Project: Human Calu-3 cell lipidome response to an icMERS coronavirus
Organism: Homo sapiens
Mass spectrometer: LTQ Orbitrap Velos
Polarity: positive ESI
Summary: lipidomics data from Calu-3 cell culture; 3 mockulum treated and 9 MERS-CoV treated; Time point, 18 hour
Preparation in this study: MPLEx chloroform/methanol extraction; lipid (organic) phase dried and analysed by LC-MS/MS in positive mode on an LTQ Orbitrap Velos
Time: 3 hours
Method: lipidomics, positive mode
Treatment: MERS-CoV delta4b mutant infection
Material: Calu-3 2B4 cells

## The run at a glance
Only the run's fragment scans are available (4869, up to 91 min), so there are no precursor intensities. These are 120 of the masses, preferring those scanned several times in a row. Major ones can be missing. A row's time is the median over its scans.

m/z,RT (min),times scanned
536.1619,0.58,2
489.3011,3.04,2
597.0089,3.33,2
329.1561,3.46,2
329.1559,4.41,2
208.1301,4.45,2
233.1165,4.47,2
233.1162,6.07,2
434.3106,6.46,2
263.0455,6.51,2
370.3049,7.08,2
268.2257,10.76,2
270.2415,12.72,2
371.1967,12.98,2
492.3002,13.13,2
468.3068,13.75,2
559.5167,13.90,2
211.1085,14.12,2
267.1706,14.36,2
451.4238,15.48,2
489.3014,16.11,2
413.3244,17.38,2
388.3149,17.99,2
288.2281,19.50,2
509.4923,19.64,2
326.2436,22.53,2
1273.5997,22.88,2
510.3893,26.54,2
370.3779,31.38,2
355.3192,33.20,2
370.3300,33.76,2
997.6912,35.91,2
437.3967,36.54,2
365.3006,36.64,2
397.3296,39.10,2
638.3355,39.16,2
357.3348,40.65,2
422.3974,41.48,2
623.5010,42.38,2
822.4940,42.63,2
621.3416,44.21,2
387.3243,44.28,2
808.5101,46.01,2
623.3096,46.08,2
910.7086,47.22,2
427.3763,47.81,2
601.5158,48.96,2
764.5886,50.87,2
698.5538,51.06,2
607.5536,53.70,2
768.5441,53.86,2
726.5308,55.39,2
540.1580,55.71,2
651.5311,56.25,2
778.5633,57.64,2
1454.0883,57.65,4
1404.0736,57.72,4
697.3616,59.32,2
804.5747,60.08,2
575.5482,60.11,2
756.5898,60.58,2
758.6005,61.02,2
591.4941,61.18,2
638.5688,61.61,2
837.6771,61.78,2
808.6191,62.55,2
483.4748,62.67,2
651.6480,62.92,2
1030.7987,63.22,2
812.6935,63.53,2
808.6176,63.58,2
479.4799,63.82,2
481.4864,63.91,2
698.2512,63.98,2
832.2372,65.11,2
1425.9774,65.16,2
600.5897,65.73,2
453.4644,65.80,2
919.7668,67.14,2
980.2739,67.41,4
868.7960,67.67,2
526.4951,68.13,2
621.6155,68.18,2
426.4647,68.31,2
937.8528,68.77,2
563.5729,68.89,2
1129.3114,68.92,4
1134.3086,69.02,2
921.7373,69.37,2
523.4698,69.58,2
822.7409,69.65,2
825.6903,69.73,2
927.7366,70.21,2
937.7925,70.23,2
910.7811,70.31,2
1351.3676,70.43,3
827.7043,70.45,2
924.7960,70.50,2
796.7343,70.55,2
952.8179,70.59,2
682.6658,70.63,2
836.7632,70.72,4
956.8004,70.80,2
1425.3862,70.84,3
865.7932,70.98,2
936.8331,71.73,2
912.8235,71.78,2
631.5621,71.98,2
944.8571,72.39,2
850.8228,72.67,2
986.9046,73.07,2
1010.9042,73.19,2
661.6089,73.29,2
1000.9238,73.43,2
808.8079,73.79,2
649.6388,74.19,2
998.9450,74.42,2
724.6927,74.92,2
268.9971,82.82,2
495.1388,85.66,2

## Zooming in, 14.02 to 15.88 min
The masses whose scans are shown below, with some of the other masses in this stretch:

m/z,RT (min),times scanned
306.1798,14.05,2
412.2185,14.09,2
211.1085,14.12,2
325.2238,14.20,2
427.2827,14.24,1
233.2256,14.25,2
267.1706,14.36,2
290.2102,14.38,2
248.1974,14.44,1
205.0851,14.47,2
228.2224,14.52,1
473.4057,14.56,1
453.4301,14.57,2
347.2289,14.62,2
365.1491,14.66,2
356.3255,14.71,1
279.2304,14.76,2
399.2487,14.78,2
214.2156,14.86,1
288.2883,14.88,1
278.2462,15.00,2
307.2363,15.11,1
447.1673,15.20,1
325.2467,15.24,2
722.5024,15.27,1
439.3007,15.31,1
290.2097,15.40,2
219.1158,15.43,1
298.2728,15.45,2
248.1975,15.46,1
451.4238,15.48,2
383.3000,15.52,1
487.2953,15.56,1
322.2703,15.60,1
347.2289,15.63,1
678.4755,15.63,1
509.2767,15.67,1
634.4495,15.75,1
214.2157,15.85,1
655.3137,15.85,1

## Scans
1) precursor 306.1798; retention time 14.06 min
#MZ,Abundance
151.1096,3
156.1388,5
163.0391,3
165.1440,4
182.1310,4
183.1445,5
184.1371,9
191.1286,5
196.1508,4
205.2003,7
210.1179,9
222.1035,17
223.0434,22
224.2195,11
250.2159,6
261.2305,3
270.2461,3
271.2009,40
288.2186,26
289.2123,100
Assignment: Best ion formula, uncertain: C16H24N3O3+. A better scan would help confirm this. Much of the strong signal is not assigned to this ion.

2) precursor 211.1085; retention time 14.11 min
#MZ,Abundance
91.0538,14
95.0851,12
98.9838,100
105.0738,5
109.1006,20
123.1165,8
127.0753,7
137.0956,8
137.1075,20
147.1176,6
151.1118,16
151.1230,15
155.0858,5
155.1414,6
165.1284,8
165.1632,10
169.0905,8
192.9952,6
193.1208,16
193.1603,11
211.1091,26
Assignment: Best ion formula, uncertain: C8H20O4P+. A better scan would help confirm this.
Peak formulas, by exact mass: m/z 211.1091 precursor; m/z 109.1006 C8H13+; m/z 98.9838 H4O4P+ (C8H16 lost); m/z 95.0851 C7H11+; m/z 91.0538 C7H7+
Ranked candidates for C8H19O4P [M+H]+: Di-n-butyl phosphate, CCCCOP(=O)(O)OCCCC 0.19; Octyl dihydrogen phosphate, CCCCCCCCOP(=O)(O)O 0.03; 2-Ethylhexyl dihydrogen phosphate, CCCCC(CC)COP(=O)(O)O 0.03; something else 0.75

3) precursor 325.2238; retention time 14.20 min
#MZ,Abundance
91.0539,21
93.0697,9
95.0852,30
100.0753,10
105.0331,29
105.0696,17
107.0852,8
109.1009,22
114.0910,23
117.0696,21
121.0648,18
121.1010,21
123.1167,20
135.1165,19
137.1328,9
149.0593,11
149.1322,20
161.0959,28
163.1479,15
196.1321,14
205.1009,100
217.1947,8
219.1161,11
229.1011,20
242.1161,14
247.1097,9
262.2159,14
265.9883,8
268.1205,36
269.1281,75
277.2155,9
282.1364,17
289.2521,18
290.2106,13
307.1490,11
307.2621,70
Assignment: By mass alone: 163.1479 C12H19+, 149.1322 C11H17+, 137.1328 C10H17+, 135.1165 C10H15+, 123.1167 C9H15+, 121.1010 C9H13+, 121.0648 C8H9O+, 117.0696 C9H9+, 109.1009 C8H13+, 107.0852 C8H11+, 105.0696 C8H9+, 95.0852 C7H11+, 93.0697 C7H9+, 91.0539 C7H7+. Commonly read as 91.0539 (benzyl or tropylium), though other structures fit.

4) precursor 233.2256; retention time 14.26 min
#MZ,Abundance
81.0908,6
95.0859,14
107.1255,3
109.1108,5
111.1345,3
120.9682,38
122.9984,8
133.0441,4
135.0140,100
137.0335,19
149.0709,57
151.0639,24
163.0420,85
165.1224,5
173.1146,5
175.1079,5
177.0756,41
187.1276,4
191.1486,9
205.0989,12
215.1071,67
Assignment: The ion is C17H29+. A better scan would help confirm this. Much of the strong signal is not assigned to this ion.

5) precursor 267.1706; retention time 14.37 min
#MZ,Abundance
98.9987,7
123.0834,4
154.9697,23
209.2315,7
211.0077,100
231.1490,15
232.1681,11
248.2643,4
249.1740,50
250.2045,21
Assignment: The ion is C12H28O4P+. A better scan would help confirm this. Much of the strong signal is not assigned to this ion.

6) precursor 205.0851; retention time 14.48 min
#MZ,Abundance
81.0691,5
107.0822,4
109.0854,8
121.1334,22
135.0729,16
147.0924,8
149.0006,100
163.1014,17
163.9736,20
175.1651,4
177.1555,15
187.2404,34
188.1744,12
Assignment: Best ion formula, uncertain: C12H13O3+. A better scan would help confirm this. Much of the strong signal is not assigned to this ion.

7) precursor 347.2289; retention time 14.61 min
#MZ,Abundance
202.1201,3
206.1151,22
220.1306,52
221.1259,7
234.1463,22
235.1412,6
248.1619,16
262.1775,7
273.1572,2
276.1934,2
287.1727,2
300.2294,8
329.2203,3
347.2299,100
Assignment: Best ion formula, uncertain: C18H32N2NaO3+.
Peak formulas, by exact mass: m/z 347.2299 precursor; m/z 329.2203 C18H30N2NaO2+ (H2O lost); m/z 276.1934 C15H27NNaO2+ (C3H5NO lost); m/z 262.1775 C14H25NNaO2+ (C4H7NO lost); m/z 248.1619 C13H23NNaO2+ (C5H9NO lost); m/z 235.1412 C11H20N2NaO2+ (C7H12O lost); m/z 234.1463 C12H21NNaO2+ (C6H11NO lost); m/z 221.1259 C10H18N2NaO2+ (C8H14O lost); m/z 220.1306 C11H19NNaO2+ (C7H13NO lost); m/z 206.1151 C10H17NNaO2+ (C8H15NO lost); m/z 202.1201 C11H17NNaO+ (C7H15NO2 lost)

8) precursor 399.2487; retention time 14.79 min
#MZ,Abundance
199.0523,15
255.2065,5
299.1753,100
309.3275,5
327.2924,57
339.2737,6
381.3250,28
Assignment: Best ion formula, uncertain: C18H40O7P+. A better scan would help confirm this.

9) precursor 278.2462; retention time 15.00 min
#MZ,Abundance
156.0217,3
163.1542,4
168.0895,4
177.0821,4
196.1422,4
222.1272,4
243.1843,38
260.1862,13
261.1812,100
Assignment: The ion is C18H32NO+. A better scan would help confirm this. Much of the strong signal is not assigned to this ion.

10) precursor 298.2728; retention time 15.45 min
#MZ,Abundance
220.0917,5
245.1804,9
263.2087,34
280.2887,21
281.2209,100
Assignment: Best ion formula, uncertain: C18H36NO2+. A better scan would help confirm this. Much of the strong signal is not assigned to this ion.

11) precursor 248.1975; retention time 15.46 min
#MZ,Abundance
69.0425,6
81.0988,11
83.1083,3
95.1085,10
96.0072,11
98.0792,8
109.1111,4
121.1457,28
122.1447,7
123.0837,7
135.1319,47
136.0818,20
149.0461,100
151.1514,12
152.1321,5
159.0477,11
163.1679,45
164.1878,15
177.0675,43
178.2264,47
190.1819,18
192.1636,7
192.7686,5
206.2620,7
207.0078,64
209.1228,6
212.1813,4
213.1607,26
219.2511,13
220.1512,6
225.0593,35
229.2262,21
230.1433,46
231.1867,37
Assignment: Best ion formula, uncertain: C14H27NNaO+. This ion alone may not settle the call. Much of the strong signal is not assigned to this ion.

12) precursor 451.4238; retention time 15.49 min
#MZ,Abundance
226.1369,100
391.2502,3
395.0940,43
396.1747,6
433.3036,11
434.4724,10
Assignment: Best ion formula, uncertain: C28H55N2O2+. This ion alone may not settle the call.

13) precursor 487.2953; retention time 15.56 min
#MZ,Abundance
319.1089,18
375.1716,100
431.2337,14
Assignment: [M+H]+ of C29H43O4P; best candidate, uncertain: CC(C)(C)c1cc2c(c(C(C)(C)C)c1)OP(=O)(O)Oc1c(cc(C(C)(C)C)cc1C(C)(C)C)C2. Likely class: Organic phosphoric acids and derivatives.
Peak formulas, by exact mass: m/z 431.2337 C25H36O4P+ (C4H8 lost); m/z 375.1716 C21H28O4P+ (C8H16 lost); m/z 319.1089 C17H20O4P+ (C12H24 lost)
Ranked candidates for C29H43O4P [M+H]+: CC(C)(C)c1cc2c(c(C(C)(C)C)c1)OP(=O)(O)Oc1c(cc(C(C)(C)C)cc1C(C)(C)C)C2 0.54; CC(C)(C)c1ccc2c(C(C)(C)C)c1Cc1c(C(C)(C)C)ccc(c1C(C)(C)C)OP(=O)(O)O2 0.04; COP1(=O)Oc2c(cc(C(C)(C)C)cc2C(C)(C)C)-c2cc(C(C)(C)C)cc(C(C)(C)C)c2O1 0.04; CC(C)(C)c1cc2c(c(C(C)(C)C)c1)Cc1c(cc(C(C)(C)C)cc1C(C)(C)C)OP(=O)(O)O2 0.04; something else 0.34

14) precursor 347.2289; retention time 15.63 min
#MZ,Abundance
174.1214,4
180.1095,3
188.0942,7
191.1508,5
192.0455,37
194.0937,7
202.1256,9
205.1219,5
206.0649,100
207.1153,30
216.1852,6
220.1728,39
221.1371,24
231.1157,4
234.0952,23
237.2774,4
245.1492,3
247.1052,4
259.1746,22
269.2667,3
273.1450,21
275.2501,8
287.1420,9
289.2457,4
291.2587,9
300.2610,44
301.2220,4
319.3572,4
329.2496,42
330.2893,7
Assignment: Best ion formula, uncertain: C18H32N2NaO3+. A better scan would help confirm this.

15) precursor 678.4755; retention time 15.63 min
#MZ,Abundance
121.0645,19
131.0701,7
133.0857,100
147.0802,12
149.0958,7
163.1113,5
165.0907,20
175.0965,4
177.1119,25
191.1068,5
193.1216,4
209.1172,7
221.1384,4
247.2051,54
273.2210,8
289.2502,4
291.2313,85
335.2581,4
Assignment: [M+NH4]+ of C35H64O11; a weak lead is CCCCCCCCCc1ccc(OCCOCCOCCOCCOCCOCCOCCOCCOCCOCCO)cc1 or something close to it.
Peak formulas, by exact mass: m/z 335.2581 C21H35O3+; m/z 291.2313 C19H31O2+; m/z 273.2210 C19H29O+; m/z 247.2051 C17H27O+; m/z 209.1172 C12H17O3+; m/z 193.1216 C12H17O2+; m/z 191.1068 C12H15O2+; m/z 177.1119 C8H17O4+; m/z 175.0965 C8H15O4+; m/z 165.0907 C10H13O2+; m/z 163.1113 C11H15O+; m/z 149.0958 C10H13O+; m/z 147.0802 C10H11O+; m/z 133.0857 C6H13O3+; m/z 131.0701 C6H11O3+; m/z 121.0645 C8H9O+
Ranked candidates for C35H64O11 [M+NH4]+: CCCCCCCCCc1ccc(OCCOCCOCCOCCOCCOCCOCCOCCOCCOCCO)cc1 0.34; CC(C)CC(C)CC(C)c1ccc(OCCOCCOCCOCCOCCOCCOCCOCCOCCOCCO)cc1 0.06; CCC(C)CCC(CC)c1ccc(OCCOCCOCCOCCOCCOCCOCCOCCOCCOCCO)cc1 0.06; CCCCCCC(C)(C)c1ccc(OCCOCCOCCOCCOCCOCCOCCOCCOCCOCCO)cc1 0.04; CC(C)CCCCCCc1ccc(OCCOCCOCCOCCOCCOCCOCCOCCOCCOCCO)cc1 0.03; something else 0.47

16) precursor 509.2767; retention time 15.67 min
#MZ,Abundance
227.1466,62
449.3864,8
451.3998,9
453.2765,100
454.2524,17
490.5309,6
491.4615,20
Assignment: The ion is C29H43NaO4P+. This ion alone may not settle the call.

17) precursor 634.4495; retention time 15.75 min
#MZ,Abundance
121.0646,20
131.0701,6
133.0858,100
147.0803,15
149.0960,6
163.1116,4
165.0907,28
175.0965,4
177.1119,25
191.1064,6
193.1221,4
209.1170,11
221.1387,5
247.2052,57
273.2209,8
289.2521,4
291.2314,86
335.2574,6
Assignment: [M+NH4]+ of C33H60O10; best candidate, uncertain: Nonoxynol-9, CCCCCCCCCc1ccc(OCCOCCOCCOCCOCCOCCOCCOCCOCCO)cc1. Likely class: Phenol ethers.
Peak formulas, by exact mass: m/z 335.2574 C21H35O3+; m/z 291.2314 C19H31O2+; m/z 273.2209 C19H29O+; m/z 247.2052 C17H27O+; m/z 221.1387 C10H21O5+; m/z 209.1170 C12H17O3+; m/z 191.1064 C12H15O2+; m/z 177.1119 C8H17O4+; m/z 165.0907 C10H13O2+; m/z 163.1116 C11H15O+; m/z 149.0960 C10H13O+; m/z 147.0803 C10H11O+; m/z 133.0858 C6H13O3+; m/z 131.0701 C6H11O3+; m/z 121.0646 C8H9O+
Ranked candidates for C33H60O10 [M+NH4]+: Nonoxynol-9, CCCCCCCCCc1ccc(OCCOCCOCCOCCOCCOCCOCCOCCOCCO)cc1 0.52; CCC(C)CCC(CC)c1ccc(OCCOCCOCCOCCOCCOCCOCCOCCOCCO)cc1 0.07; CCC(C)CC(C)(CC)c1ccc(OCCOCCOCCOCCOCCOCCOCCOCCOCCO)cc1 0.06; CCCCCCC(C)(C)c1ccc(OCCOCCOCCOCCOCCOCCOCCOCCOCCO)cc1 0.05; something else 0.30

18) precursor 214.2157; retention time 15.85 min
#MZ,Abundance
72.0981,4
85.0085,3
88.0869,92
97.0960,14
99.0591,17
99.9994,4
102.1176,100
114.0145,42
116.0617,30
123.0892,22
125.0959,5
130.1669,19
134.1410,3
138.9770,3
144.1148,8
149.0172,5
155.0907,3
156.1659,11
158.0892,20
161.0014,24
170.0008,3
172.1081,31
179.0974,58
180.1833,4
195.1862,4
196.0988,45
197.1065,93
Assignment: No annotation.

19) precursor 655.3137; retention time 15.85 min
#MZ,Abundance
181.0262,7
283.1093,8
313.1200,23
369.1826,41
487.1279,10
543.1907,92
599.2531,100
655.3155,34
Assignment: Neutral losses: C4H8 to 599.2531. Tentative formulas, best first: C40H44N2NaO5+, score 0.17.

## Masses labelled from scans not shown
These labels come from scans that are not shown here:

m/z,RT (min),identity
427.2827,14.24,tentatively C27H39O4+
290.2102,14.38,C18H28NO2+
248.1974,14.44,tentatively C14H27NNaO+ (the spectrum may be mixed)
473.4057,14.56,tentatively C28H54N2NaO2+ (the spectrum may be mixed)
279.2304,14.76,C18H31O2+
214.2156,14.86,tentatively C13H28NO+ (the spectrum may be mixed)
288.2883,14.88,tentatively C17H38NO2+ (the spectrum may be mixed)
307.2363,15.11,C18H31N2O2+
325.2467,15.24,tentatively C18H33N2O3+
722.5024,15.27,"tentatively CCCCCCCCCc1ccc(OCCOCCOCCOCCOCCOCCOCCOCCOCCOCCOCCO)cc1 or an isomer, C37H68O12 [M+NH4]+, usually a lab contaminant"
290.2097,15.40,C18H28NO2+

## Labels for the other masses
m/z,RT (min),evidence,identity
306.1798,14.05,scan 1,tentatively C16H24N3O3+ (the spectrum may be mixed)
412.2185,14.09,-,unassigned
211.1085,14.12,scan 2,tentatively C8H20O4P+
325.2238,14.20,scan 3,unassigned
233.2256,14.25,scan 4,probably C17H29+ (the spectrum may be mixed)
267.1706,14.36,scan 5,probably C12H28O4P+ (the spectrum may be mixed)
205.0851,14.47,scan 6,tentatively C12H13O3+ (the spectrum may be mixed)
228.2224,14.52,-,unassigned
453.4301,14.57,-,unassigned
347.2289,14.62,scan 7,tentatively C18H32N2NaO3+
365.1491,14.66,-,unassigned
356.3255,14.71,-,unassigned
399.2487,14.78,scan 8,tentatively C18H40O7P+
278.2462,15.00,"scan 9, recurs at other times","probably C18H32NO+ (the spectrum may be mixed) (perhaps background, or a peak's tail)"
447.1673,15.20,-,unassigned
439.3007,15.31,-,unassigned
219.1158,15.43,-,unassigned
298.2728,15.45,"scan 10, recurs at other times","tentatively C18H36NO2+ (the spectrum may be mixed) (perhaps background, or a peak's tail)"
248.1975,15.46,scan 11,tentatively C14H27NNaO+ (the spectrum may be mixed)
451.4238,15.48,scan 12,tentatively C28H55N2O2+
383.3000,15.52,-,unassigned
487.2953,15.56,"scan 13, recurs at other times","tentatively CC(C)(C)c1cc2c(c(C(C)(C)C)c1)OP(=O)(O)Oc1c(cc(C(C)(C)C)cc1C(C)(C)C)C2, C29H43O4P [M+H]+, usually a lab contaminant (perhaps background, or a peak's tail)"
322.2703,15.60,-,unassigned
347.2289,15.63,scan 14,tentatively C18H32N2NaO3+
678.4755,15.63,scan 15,"tentatively CCCCCCCCCc1ccc(OCCOCCOCCOCCOCCOCCOCCOCCOCCOCCO)cc1 or an isomer, C35H64O11 [M+NH4]+, usually a lab contaminant"
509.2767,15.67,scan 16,probably C29H43NaO4P+
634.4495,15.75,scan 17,"tentatively Nonoxynol-9, C33H60O10 [M+NH4]+, usually a lab contaminant"
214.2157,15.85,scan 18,unassigned
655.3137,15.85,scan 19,unassigned